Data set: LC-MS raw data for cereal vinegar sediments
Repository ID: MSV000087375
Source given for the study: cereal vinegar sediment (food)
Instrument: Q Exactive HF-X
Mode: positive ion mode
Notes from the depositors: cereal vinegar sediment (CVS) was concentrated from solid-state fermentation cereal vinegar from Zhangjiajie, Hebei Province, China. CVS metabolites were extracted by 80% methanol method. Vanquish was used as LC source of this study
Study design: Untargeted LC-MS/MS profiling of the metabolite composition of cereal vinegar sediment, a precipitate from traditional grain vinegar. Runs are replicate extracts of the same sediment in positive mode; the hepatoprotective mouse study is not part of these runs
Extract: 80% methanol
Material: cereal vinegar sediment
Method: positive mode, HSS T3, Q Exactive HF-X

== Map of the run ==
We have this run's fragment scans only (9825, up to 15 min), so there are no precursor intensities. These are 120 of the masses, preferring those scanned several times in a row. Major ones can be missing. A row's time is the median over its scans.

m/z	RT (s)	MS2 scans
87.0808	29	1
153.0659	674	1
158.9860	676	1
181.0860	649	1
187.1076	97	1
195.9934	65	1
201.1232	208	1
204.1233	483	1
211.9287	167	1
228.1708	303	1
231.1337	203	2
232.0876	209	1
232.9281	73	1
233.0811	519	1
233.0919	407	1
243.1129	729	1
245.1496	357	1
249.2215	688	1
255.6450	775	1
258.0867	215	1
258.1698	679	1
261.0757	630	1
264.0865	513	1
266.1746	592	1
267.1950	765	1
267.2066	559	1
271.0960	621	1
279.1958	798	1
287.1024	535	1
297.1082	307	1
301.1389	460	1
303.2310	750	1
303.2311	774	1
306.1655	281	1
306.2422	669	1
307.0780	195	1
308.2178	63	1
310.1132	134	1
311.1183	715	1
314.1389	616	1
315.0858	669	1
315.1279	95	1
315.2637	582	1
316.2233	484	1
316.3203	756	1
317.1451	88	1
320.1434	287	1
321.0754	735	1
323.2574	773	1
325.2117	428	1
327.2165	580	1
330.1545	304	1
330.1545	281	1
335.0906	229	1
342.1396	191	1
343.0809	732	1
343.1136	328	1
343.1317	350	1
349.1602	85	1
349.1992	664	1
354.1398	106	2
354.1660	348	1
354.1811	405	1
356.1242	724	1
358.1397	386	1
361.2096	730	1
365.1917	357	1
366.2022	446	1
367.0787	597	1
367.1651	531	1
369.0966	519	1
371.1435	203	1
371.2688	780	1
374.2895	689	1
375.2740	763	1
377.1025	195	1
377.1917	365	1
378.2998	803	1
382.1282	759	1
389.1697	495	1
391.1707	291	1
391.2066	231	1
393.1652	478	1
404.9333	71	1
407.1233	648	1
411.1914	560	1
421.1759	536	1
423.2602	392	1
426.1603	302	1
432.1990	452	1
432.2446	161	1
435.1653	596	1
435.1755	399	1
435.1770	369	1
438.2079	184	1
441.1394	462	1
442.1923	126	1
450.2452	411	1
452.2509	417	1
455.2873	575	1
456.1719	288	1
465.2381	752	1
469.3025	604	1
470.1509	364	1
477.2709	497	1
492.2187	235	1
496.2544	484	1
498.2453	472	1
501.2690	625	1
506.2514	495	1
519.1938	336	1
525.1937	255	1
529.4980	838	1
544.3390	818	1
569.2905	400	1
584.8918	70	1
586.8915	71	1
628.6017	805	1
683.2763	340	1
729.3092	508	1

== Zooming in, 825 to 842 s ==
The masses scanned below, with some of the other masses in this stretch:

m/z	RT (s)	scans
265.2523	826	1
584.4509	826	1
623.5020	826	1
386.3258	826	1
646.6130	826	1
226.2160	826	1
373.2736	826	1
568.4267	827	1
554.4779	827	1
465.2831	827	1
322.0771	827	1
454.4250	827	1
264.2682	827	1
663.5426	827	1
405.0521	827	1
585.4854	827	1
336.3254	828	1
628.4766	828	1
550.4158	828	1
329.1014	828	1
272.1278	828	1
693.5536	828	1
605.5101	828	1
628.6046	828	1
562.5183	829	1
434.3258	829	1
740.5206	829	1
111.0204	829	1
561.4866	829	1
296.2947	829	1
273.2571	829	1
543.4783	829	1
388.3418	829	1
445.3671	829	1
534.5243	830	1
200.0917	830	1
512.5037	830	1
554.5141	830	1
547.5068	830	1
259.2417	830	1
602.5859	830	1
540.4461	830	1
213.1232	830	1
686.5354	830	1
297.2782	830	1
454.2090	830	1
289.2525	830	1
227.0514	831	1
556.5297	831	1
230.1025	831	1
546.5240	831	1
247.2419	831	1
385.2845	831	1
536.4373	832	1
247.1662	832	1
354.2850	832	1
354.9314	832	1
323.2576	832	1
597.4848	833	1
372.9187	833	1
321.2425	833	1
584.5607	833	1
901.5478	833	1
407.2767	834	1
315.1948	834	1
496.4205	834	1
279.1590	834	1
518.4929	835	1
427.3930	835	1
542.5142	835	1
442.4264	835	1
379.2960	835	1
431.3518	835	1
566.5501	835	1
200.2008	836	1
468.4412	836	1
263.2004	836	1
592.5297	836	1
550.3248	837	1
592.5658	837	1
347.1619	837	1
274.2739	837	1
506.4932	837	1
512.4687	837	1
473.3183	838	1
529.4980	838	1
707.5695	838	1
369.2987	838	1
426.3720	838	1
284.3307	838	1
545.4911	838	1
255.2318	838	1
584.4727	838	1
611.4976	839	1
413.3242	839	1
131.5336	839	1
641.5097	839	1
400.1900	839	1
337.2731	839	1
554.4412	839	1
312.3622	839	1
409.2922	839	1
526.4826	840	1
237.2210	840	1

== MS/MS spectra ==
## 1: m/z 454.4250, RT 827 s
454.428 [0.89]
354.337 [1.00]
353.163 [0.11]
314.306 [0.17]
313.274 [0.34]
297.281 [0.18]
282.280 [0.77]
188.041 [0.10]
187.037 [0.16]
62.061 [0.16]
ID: Best ion formula, uncertain: C28H56NO3+. Estimated probability 0.88.
Peaks:
- 62.061 C2H8NO+
- 282.280 C18H36NO+
- 297.281 C19H37O2+
- 313.274 C19H37O3+
- 314.306 C19H40NO2+
- 354.337 C22H44NO2+
- 454.428 C28H56NO3+ (precursor)

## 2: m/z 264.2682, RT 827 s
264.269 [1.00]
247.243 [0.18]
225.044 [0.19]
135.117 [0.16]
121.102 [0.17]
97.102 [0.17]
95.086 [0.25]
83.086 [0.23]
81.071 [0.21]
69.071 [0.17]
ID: Composition C18H34N+; not identified further. May be an in-source fragment. Estimated probability 1.00.
Peaks:
- 69.071 C5H9+
- 81.071 C6H9+
- 83.086 C6H11+
- 95.086 C7H11+
- 97.102 C7H13+
- 121.102 C9H13+
- 135.117 C10H15+
- 247.243 C18H31+ (NH3 lost)
- 264.269 C18H34N+ (precursor)

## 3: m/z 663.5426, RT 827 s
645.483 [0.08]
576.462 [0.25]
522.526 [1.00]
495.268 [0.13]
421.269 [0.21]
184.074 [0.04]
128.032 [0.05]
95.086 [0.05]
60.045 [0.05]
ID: Lipid PE-Cer 34:0;O2 (C36H75N2O6P, [M+H]+); chains and positions are not fixed. Estimated probability 0.91.
Peaks:
- 60.045 C2H6NO+
- 95.086 C7H11+
- 184.074 C5H15NO4P+
- 522.526 C34H68NO2+

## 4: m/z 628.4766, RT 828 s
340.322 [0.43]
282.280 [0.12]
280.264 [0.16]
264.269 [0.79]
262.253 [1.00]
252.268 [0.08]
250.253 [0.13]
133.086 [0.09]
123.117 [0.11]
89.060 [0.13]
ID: Probably HexCer 29:2;O2, C35H65NO8, as [M+H]+. Estimated probability 0.74.
Peaks:
- 123.117 C9H15+
- 262.253 C18H32N+
- 264.269 C18H34N+
- 280.264 C18H34NO+
- 282.280 C18H36NO+
- 340.322 C21H42NO2+

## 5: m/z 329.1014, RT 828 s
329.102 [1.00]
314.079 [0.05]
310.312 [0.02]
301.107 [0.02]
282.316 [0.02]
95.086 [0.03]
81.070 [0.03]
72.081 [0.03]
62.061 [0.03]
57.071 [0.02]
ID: Precursor loses CO to 301.107. Small ions: 95.086 C7H11+, 81.070 C6H9+, 72.081 C4H10N+, 62.061 C2H8NO+, 57.071 C4H9+. No formula scored well. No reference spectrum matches.

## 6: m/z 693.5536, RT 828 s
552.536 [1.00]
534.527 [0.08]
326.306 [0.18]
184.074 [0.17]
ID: Composition C37H78N2O7P+; not identified further. Estimated probability 0.97. Class: Organic phosphoric acids and derivatives.
Peaks:
- 184.074 C5H15NO4P+
- 326.306 C20H40NO2+
- 534.527 C35H68NO2+
- 552.536 C35H70NO3+

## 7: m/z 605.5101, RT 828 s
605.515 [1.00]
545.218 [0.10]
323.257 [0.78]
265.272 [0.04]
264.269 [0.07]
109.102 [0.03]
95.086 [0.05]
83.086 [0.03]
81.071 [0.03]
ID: Small ions: 95.086 C7H11+. Tentative formulas, best first: C33H69N2O7+ 0.48. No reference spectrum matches.

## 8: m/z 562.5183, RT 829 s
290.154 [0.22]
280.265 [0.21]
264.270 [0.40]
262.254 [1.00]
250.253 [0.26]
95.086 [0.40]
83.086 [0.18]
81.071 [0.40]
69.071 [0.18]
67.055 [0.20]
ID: [M+H]+ of Cer 36:3;O2, C36H67NO3 (rule-based lipid annotation).
Peaks:
- 67.055 C5H7+
- 69.071 C5H9+
- 81.071 C6H9+
- 83.086 C6H11+
- 95.086 C7H11+
- 262.254 C18H32N+
- 264.270 C18H34N+
- 280.265 C18H34NO+

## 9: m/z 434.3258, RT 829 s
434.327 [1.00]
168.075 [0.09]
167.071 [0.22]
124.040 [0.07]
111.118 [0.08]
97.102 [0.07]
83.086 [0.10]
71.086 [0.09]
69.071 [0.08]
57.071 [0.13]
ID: Best ion formula, uncertain: C26H44NO4+. Estimated probability 0.80.
Peaks:
- 57.071 C4H9+
- 69.071 C5H9+
- 71.086 C5H11+
- 83.086 C6H11+
- 97.102 C7H13+
- 111.118 C8H15+
- 124.040 C6H6NO2+
- 167.071 C9H11O3+
- 434.327 C26H44NO4+ (precursor)

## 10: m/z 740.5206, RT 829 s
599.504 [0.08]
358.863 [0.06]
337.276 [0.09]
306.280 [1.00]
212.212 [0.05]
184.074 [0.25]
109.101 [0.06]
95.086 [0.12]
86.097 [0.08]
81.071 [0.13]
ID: Composition C41H75NO8P+; not identified further. Estimated probability 0.97. Class: Glycerophospholipids.
Peaks:
- 81.071 C6H9+
- 86.097 C5H12N+
- 95.086 C7H11+
- 109.101 C8H13+
- 184.074 C5H15NO4P+
- 306.280 C20H36NO+
- 337.276 C21H37O3+
- 599.504 C39H67O4+

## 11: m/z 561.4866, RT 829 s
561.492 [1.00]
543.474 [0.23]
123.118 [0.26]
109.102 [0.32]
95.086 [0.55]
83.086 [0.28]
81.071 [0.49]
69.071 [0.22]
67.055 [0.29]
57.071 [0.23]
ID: Composition C36H65O4+; not identified further. Estimated probability 1.00.
Possible structures for C36H66O5 [M+H-H2O]+ (probability):
- CCCCCCC(O)CC=CCCCCCCCC(=O)OC(=O)CCCCCCCC=CCC(O)CCCCCC, p=4%
- CCCCCC=CCC(CCCCCCCCC(=O)O)OC(CC=CCCCCC)CCCCCCCCC(=O)O, p=4%
- CCCCCCC(CC=CCCCCCCCC(=O)O)OC(CC=CCCCCCCCC(=O)O)CCCCCC, p=4%
- CCCCCCC(O)CC=CCCCCCCCC(=O)OC(CC=CCCCCCCCC(=O)O)CCCCCC, p=3%
- none of these, p=85%
Peaks:
- 57.071 C4H9+
- 67.055 C5H7+
- 69.071 C5H9+
- 81.071 C6H9+
- 83.086 C6H11+
- 95.086 C7H11+
- 109.102 C8H13+
- 123.118 C9H15+
- 561.492 C36H65O4+ (precursor)

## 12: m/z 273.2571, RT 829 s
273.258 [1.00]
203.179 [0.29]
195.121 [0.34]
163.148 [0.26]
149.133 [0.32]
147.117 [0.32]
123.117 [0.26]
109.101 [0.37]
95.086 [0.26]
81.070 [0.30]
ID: Composition C20H33+; not identified further. Estimated probability 1.00.
Peaks:
- 81.070 C6H9+
- 95.086 C7H11+
- 109.101 C8H13+
- 123.117 C9H15+
- 147.117 C11H15+
- 149.133 C11H17+
- 163.148 C12H19+
- 273.258 C20H33+ (precursor)

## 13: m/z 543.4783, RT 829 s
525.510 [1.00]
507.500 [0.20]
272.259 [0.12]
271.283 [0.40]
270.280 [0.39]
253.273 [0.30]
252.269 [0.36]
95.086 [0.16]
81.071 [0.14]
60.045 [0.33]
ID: Best ion formula, uncertain: C36H63O3+. This ion alone may not settle the call. Some main peaks are unassigned, so the spectrum may be mixed.

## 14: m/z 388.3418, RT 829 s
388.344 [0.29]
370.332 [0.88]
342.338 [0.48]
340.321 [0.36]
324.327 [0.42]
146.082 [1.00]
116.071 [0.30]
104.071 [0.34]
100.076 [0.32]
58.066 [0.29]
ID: Likely formula C22H45NO4 ([M+H]+, ion C22H46NO4+). Estimated probability 0.99. Class: Carboxylic acids and derivatives.
Peaks:
- 58.066 C3H8N+
- 100.076 C5H10NO+
- 104.071 C4H10NO2+
- 116.071 C5H10NO2+
- 146.082 C6H12NO3+
- 324.327 C21H42NO+ (CH2O2 + H2O lost)
- 342.338 C21H44NO2+ (CH2O2 lost)
- 370.332 C22H44NO3+ (H2O lost)
- 388.344 C22H46NO4+ (precursor)

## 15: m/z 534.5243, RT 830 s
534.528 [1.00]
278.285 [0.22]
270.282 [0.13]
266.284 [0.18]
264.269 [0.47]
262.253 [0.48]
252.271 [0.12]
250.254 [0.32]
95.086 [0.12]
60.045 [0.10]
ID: Composition C35H68NO2+; not identified further. Estimated probability 0.99.
Peaks:
- 60.045 C2H6NO+
- 95.086 C7H11+
- 250.254 C17H32N+
- 252.271 C17H34N+
- 262.253 C18H32N+
- 264.269 C18H34N+
- 266.284 C18H36N+
- 278.285 C19H36N+
- 534.528 C35H68NO2+ (precursor)

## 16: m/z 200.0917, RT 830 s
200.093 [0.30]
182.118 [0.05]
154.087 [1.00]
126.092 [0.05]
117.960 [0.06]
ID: Composition C9H14NO4+; not identified further. Estimated probability 1.00. Class: Carboxylic acids and derivatives.
Peaks:
- 126.092 C7H12NO+ (C2H2O3 lost)
- 154.087 C8H12NO2+ (CH2O2 lost)
- 200.093 C9H14NO4+ (precursor)

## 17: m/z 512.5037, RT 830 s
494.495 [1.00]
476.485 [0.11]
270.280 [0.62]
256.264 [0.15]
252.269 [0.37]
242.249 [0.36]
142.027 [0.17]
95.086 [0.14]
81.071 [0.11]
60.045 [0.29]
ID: Likely formula C32H65NO3 ([M+H]+, ion C32H66NO3+). Estimated probability 0.96.
Peaks:
- 60.045 C2H6NO+
- 81.071 C6H9+
- 95.086 C7H11+
- 242.249 C15H32NO+
- 252.269 C17H34N+
- 256.264 C16H34NO+
- 270.280 C17H36NO+
- 476.485 C32H62NO+ (2 H2O lost)
- 494.495 C32H64NO2+ (H2O lost)

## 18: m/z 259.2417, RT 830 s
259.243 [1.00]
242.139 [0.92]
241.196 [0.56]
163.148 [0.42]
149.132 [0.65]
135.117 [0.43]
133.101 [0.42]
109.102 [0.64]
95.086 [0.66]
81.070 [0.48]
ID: Small ions: 163.148 C12H19+, 133.101 C10H13+, 109.102 C8H13+, 95.086 C7H11+, 81.070 C6H9+. No formula scored well. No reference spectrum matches.

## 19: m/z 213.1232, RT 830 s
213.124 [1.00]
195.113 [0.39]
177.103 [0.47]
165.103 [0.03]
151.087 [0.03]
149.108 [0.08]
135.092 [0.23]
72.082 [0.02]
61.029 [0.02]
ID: Composition C10H17N2O3+; not identified further. Estimated probability 1.00. Class: Diazines.
Peaks:
- 61.029 C2H5O2+
- 72.082 C4H10N+
- 135.092 C8H11N2+ (C2H6O3 lost)
- 149.108 C9H13N2+ (CH2O2 + H2O lost)
- 151.087 C8H11N2O+ (C2H6O2 lost)
- 165.103 C9H13N2O+ (CH4O2 lost)
- 177.103 C10H13N2O+ (2 H2O lost)
- 195.113 C10H15N2O2+ (H2O lost)
- 213.124 C10H17N2O3+ (precursor)

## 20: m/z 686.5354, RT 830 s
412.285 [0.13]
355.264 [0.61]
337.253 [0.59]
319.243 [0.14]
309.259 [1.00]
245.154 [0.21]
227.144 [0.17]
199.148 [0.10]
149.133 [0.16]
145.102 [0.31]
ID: Likely formula C42H71NO6 ([M+H]+, ion C42H72NO6+). Estimated probability 0.93. Class: Steroids and steroid derivatives.
Possible structures for C42H71NO6 [M+H]+ (probability):
- CCCCCCCCCCCCCCCC(=O)OC1CCC2(C)C(CCC3C2CC(=O)C2(C)C(C(C)CCC(=O)NCC(=O)O)CCC32)C1 (in silico), p=18%
- none of these, p=82%
Peaks:
- 145.102 C11H13+
- 149.133 C11H17+
- 199.148 C15H19+
- 227.144 C16H19O+
- 245.154 C16H21O2+
- 309.259 C23H33+
- 319.243 C24H31+
- 337.253 C24H33O+
- 355.264 C24H35O2+
- 412.285 C26H38NO3+

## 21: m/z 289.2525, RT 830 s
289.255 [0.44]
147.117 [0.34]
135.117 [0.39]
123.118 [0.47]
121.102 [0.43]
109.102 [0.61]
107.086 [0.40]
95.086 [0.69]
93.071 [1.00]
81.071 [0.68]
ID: Composition C20H33O+; not identified further. Estimated probability 1.00.
Peaks:
- 81.071 C6H9+
- 93.071 C7H9+
- 95.086 C7H11+
- 107.086 C8H11+
- 109.102 C8H13+
- 121.102 C9H13+
- 123.118 C9H15+
- 135.117 C10H15+
- 147.117 C11H15+
- 289.255 C20H33O+ (precursor)

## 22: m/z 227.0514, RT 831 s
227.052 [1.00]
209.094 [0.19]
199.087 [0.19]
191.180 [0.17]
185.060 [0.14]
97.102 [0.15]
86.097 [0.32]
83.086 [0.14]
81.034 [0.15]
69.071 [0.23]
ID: Small ions: 81.034 C5H5O+, 69.071 C5H9+. No formula scored well. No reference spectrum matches.

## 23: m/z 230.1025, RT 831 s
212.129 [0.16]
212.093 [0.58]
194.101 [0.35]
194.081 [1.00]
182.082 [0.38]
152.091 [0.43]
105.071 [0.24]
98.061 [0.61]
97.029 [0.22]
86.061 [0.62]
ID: Composition C10H16NO5+; not identified further. Estimated probability 0.99.
Peaks:
- 86.061 C4H8NO+
- 97.029 C5H5O2+
- 98.061 C5H8NO+
- 105.071 C8H9+
- 182.082 C9H12NO3+ (CH4O2 lost)
- 194.081 C10H12NO3+ (2 H2O lost)
- 212.093 C10H14NO4+ (H2O lost)

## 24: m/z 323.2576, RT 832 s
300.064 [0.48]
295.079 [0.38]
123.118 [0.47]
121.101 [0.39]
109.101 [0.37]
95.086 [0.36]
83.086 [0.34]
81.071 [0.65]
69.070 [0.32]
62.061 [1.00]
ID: Composition C20H35O3+; not identified further. Estimated probability 0.99.
Peaks:
- 69.070 C5H9+
- 81.071 C6H9+
- 83.086 C6H11+
- 95.086 C7H11+
- 109.101 C8H13+
- 121.101 C9H13+
- 123.118 C9H15+

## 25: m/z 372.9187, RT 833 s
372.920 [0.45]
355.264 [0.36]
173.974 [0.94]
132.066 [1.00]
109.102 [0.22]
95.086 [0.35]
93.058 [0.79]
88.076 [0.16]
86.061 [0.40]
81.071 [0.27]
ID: Small ions: 132.066 C5H10NO3+, 109.102 C8H13+, 95.086 C7H11+, 88.076 C4H10NO+, 86.061 C4H8NO+, 81.071 C6H9+. No formula scored well. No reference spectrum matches.

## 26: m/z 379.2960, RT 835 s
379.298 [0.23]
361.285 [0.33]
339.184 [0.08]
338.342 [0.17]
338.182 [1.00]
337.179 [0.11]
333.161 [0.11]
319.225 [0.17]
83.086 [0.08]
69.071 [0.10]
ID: Small ions: 83.086 C6H11+, 69.071 C5H9+. No formula scored well. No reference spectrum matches.

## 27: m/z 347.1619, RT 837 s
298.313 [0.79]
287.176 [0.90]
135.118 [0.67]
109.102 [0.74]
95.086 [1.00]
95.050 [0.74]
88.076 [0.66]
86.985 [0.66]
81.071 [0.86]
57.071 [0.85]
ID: Best ion formula, uncertain: C18H28KO4+. This ion alone may not settle the call. Estimated probability 0.59.
Peaks:
- 57.071 C4H9+
- 81.071 C6H9+
- 86.985 CH4KO2+
- 95.050 C6H7O+
- 95.086 C7H11+
- 109.102 C8H13+
- 135.118 C10H15+

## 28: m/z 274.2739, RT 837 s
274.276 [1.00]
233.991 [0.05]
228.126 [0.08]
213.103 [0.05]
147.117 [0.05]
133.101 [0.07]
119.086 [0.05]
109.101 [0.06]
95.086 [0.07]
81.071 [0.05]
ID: Best ion formula, uncertain: C16H36NO2+.

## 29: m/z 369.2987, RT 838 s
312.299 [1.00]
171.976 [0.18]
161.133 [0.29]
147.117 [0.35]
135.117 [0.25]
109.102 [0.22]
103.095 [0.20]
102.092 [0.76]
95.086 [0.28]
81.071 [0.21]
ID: Small ions: 161.133 C12H17+, 147.117 C11H15+, 135.117 C10H15+, 109.102 C8H13+, 102.092 C5H12NO+, 95.086 C7H11+, 81.071 C6H9+. No formula scored well. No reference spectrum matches.

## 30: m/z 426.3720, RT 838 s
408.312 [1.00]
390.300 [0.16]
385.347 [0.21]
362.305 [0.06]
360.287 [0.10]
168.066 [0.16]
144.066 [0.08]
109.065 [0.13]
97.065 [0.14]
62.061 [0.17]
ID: Small ions: 168.066 C8H10NO3+, 144.066 C6H10NO3+, 109.065 C7H9O+, 97.065 C6H9O+, 62.061 C2H8NO+. No formula scored well. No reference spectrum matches.

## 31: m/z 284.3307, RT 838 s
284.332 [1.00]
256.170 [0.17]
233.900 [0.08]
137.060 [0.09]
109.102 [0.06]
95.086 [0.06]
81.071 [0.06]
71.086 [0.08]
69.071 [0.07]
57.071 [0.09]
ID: Best ion formula, uncertain: C19H42N+. This spectrum alone may not be enough to confirm it.

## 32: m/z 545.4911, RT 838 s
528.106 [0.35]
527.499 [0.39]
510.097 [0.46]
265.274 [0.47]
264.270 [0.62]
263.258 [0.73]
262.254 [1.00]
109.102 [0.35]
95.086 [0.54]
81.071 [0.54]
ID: Small ions: 109.102 C8H13+, 95.086 C7H11+, 81.071 C6H9+. No formula scored well. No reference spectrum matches.

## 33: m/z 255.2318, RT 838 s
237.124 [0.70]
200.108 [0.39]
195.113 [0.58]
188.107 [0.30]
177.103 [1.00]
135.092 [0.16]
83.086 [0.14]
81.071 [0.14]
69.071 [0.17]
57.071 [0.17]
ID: Best ion formula, uncertain: C16H31O2+. This spectrum alone may not be enough to confirm it. Some main peaks are unassigned, so the spectrum may be mixed.

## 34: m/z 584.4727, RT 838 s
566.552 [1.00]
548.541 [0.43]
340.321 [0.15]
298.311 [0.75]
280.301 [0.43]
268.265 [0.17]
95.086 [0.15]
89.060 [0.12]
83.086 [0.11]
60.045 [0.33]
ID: Small ions: 95.086 C7H11+, 89.060 C4H9O2+, 83.086 C6H11+, 60.045 C2H6NO+. No formula scored well. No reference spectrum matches.

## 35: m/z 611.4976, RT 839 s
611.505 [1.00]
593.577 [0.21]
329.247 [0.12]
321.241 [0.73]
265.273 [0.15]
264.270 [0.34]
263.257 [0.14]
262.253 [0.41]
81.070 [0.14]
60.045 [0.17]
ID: Small ions: 81.070 C6H9+, 60.045 C2H6NO+. No formula scored well. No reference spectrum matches.

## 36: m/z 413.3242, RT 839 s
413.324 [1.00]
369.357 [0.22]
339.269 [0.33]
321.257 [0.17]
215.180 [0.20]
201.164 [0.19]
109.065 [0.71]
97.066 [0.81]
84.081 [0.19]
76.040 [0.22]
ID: Small ions: 109.065 C7H9O+, 97.066 C6H9O+, 84.081 C5H10N+, 76.040 C2H6NO2+. No formula scored well. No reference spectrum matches.

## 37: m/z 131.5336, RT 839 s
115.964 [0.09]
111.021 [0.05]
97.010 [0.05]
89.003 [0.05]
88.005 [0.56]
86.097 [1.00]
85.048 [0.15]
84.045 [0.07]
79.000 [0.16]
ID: No formula scored well. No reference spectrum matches.

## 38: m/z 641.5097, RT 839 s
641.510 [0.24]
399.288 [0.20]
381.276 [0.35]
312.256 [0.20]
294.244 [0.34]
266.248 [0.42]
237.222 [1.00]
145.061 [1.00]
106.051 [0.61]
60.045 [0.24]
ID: Likely formula C36H68N2O7 ([M+H]+, ion C36H69N2O7+). Estimated probability 1.00. Class: Carboxylic acids and derivatives.
Possible structures for C36H68N2O7 [M+H]+ (probability):
- CC(C)CCCCCCCCCCCC(=O)OC(CCCCCCCCCCC(C)C)CC(=O)NCC(=O)NC(CO)C(=O)O, p=10%
- Topostin D (D640), CCCCCCCCCCCCCC(CC(=O)NCC(=O)NC(CO)C(=O)O)OC(=O)CCCCCCCCCCCC(C)C, p=8%
- none of these, p=82%
Peaks:
- 60.045 C2H6NO+
- 106.051 C3H8NO3+
- 145.061 C5H9N2O3+
- 237.222 C16H29O+
- 266.248 C17H32NO+
- 294.244 C18H32NO2+
- 312.256 C21H32N2+•
- 381.276 C21H37N2O4+
- 399.288 C21H39N2O5+
- 641.510 C36H69N2O7+ (precursor)

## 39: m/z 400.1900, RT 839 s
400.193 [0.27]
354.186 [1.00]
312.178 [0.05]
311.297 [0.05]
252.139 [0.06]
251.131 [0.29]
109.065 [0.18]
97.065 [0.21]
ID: Precursor loses CH2O2 to 354.186. Tentative formulas, best first: C26H26NO3+ 0.56; C18H30N3O5S+ 0.44. Top candidate: [M+H]+ of C26H25NO3. Assuming C26H26NO3+: assigned product ions: 354.186 C25H24NO+, 252.139 C17H18NO+, 109.065 C7H9O+, 97.065 C6H9O+. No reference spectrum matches.

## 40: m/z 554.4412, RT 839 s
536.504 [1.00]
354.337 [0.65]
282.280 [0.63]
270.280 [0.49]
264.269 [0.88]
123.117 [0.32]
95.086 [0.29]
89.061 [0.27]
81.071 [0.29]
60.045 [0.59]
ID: Best ion formula, uncertain: C32H60NO6+. Estimated probability 0.54.
Peaks:
- 60.045 C2H6NO+
- 81.071 C6H9+
- 95.086 C7H11+
- 123.117 C9H15+
- 264.269 C18H34N+
- 270.280 C17H36NO+
- 282.280 C18H36NO+
- 354.337 C22H44NO2+

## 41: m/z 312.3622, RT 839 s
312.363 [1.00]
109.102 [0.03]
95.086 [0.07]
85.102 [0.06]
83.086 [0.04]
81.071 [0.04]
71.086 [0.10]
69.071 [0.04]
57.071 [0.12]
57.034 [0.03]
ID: Best ion formula, uncertain: C21H46N+. Estimated probability 0.76.
Peaks:
- 57.071 C4H9+
- 69.071 C5H9+
- 71.086 C5H11+
- 83.086 C6H11+
- 85.102 C6H13+
- 312.363 C21H46N+ (precursor)

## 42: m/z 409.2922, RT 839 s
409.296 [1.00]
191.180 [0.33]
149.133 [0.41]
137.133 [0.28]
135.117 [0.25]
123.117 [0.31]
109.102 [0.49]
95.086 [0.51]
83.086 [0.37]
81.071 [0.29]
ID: Small ions: 149.133 C11H17+, 137.133 C10H17+, 135.117 C10H15+, 123.117 C9H15+, 109.102 C8H13+, 95.086 C7H11+, 83.086 C6H11+, 81.071 C6H9+. Tentative formulas, best first: C22H42NaO5+ 0.13. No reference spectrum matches.

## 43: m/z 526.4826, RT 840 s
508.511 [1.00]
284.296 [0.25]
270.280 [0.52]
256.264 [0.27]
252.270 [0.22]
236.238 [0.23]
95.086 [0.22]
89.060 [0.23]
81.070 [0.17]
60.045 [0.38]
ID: Best ion formula, uncertain: C32H64NO4+. Estimated probability 0.56.
Peaks:
- 60.045 C2H6NO+
- 81.070 C6H9+
- 95.086 C7H11+
- 236.238 C16H30N+
- 252.270 C17H34N+
- 256.264 C16H34NO+
- 270.280 C17H36NO+
- 284.296 C18H38NO+

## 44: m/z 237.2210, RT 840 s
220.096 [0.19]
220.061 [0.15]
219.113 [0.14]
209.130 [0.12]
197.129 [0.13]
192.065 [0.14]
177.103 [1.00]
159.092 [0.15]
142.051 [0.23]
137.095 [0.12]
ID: Best ion formula, uncertain: C16H29O+. This ion alone may not settle the call.

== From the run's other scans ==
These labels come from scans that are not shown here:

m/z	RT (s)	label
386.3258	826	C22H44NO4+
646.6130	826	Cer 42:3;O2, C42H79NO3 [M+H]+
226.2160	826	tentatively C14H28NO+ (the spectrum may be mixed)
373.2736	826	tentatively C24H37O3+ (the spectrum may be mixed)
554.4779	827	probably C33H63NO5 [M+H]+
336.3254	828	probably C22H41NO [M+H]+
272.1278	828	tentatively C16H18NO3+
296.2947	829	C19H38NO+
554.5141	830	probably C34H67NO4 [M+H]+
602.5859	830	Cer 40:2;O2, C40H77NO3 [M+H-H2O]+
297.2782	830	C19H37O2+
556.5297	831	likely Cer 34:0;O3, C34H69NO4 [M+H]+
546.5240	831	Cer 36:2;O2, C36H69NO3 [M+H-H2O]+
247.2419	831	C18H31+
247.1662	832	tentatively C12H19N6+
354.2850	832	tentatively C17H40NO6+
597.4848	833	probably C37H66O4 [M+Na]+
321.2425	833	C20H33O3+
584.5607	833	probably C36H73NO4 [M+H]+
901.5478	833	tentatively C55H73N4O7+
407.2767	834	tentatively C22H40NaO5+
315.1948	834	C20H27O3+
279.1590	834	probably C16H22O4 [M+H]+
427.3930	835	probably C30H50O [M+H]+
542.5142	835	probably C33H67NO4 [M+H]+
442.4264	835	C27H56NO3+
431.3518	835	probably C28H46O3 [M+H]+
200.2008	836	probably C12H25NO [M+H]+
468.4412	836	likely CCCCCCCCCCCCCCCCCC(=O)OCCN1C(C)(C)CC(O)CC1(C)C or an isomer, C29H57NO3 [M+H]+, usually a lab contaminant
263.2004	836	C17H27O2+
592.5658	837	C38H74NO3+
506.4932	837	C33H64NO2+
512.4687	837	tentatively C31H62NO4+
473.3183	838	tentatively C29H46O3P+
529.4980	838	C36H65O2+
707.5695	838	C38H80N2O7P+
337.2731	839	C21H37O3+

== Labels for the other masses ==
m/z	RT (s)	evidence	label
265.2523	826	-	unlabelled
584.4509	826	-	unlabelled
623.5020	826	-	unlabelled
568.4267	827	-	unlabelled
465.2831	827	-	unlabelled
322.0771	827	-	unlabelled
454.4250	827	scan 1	tentatively C28H56NO3+
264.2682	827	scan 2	C18H34N+
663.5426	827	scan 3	PE-Cer 34:0;O2, C36H75N2O6P [M+H]+
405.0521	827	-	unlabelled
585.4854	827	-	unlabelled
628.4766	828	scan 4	likely HexCer 29:2;O2, C35H65NO8 [M+H]+
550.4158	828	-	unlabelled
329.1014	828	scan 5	unlabelled
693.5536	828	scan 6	C37H78N2O7P+
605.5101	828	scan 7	unlabelled
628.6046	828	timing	probably [M+H-H2O]+ of the molecule that gives 646.6130 (Cer 42:3;O2)
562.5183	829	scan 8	Cer 36:3;O2, C36H67NO3 [M+H]+
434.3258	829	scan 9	tentatively C26H44NO4+
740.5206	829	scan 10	C41H75NO8P+
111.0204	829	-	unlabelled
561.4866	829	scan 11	C36H65O4+
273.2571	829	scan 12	C20H33+
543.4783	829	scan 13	tentatively C36H63O3+ (the spectrum may be mixed)
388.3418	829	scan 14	probably C22H45NO4 [M+H]+
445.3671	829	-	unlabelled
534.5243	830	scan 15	C35H68NO2+
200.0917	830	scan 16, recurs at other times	C9H14NO4+ (perhaps background, or a peak's tail)
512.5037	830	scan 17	probably C32H65NO3 [M+H]+
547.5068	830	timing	probably [M+H-NH3]+ of the molecule that gives 546.5240 (Cer 36:2;O2)
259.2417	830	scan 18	unlabelled
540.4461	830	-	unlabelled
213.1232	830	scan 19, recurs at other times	C10H17N2O3+ (perhaps background, or a peak's tail)
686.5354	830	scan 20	probably C42H71NO6 [M+H]+
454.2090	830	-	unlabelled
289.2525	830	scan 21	C20H33O+
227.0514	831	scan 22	unlabelled
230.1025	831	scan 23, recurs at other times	C10H16NO5+ (perhaps background, or a peak's tail)
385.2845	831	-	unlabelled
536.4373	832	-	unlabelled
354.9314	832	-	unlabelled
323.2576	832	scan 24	C20H35O3+
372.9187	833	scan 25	unlabelled
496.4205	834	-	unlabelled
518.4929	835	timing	probably [M+H-2H2O]+ of the molecule that gives 554.5141 (C34H67NO4)
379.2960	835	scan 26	unlabelled
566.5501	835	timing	probably [M+H-H2O]+ of the molecule that gives 584.5607 (C36H73NO4)
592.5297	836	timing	probably [M+NH4]+ of the molecule that gives 597.4848 (C37H66O4)
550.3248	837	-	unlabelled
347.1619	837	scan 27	tentatively C18H28KO4+
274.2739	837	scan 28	tentatively C16H36NO2+
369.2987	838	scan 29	unlabelled
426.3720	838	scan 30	unlabelled
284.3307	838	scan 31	tentatively C19H42N+
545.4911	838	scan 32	unlabelled
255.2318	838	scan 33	tentatively C16H31O2+ (the spectrum may be mixed)
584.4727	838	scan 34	unlabelled
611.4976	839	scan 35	unlabelled
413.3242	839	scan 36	unlabelled
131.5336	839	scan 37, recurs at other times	unlabelled (perhaps background, or a peak's tail)
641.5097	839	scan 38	probably C36H68N2O7 [M+H]+
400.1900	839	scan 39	unlabelled
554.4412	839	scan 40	tentatively C32H60NO6+
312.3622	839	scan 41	tentatively C21H46N+
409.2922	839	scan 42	unlabelled
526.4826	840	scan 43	tentatively C32H64NO4+
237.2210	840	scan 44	tentatively C16H29O+

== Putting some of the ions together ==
- At 826 s, 2 masses probably come from one molecule, Cer 42:3;O2 (C42H79NO3): 646.6130 [M+H]+ and 628.6046 [M+H-H2O]+.
- At 830 s, 2 masses probably come from one molecule, C34H67NO4: 554.5141 [M+H]+ and 518.4929 [M+H-2H2O]+.
- At 831 s, 2 masses probably come from one molecule, Cer 36:2;O2 (C36H69NO3): 546.5240 [M+H-H2O]+ and 547.5068 [M+H-NH3]+.
- At 833 s, 2 masses probably come from one molecule, C37H66O4: 597.4848 [M+Na]+ and 592.5297 [M+NH4]+.
- At 833 s, 2 masses probably come from one molecule, C36H73NO4: 584.5607 [M+H]+ and 566.5501 [M+H-H2O]+.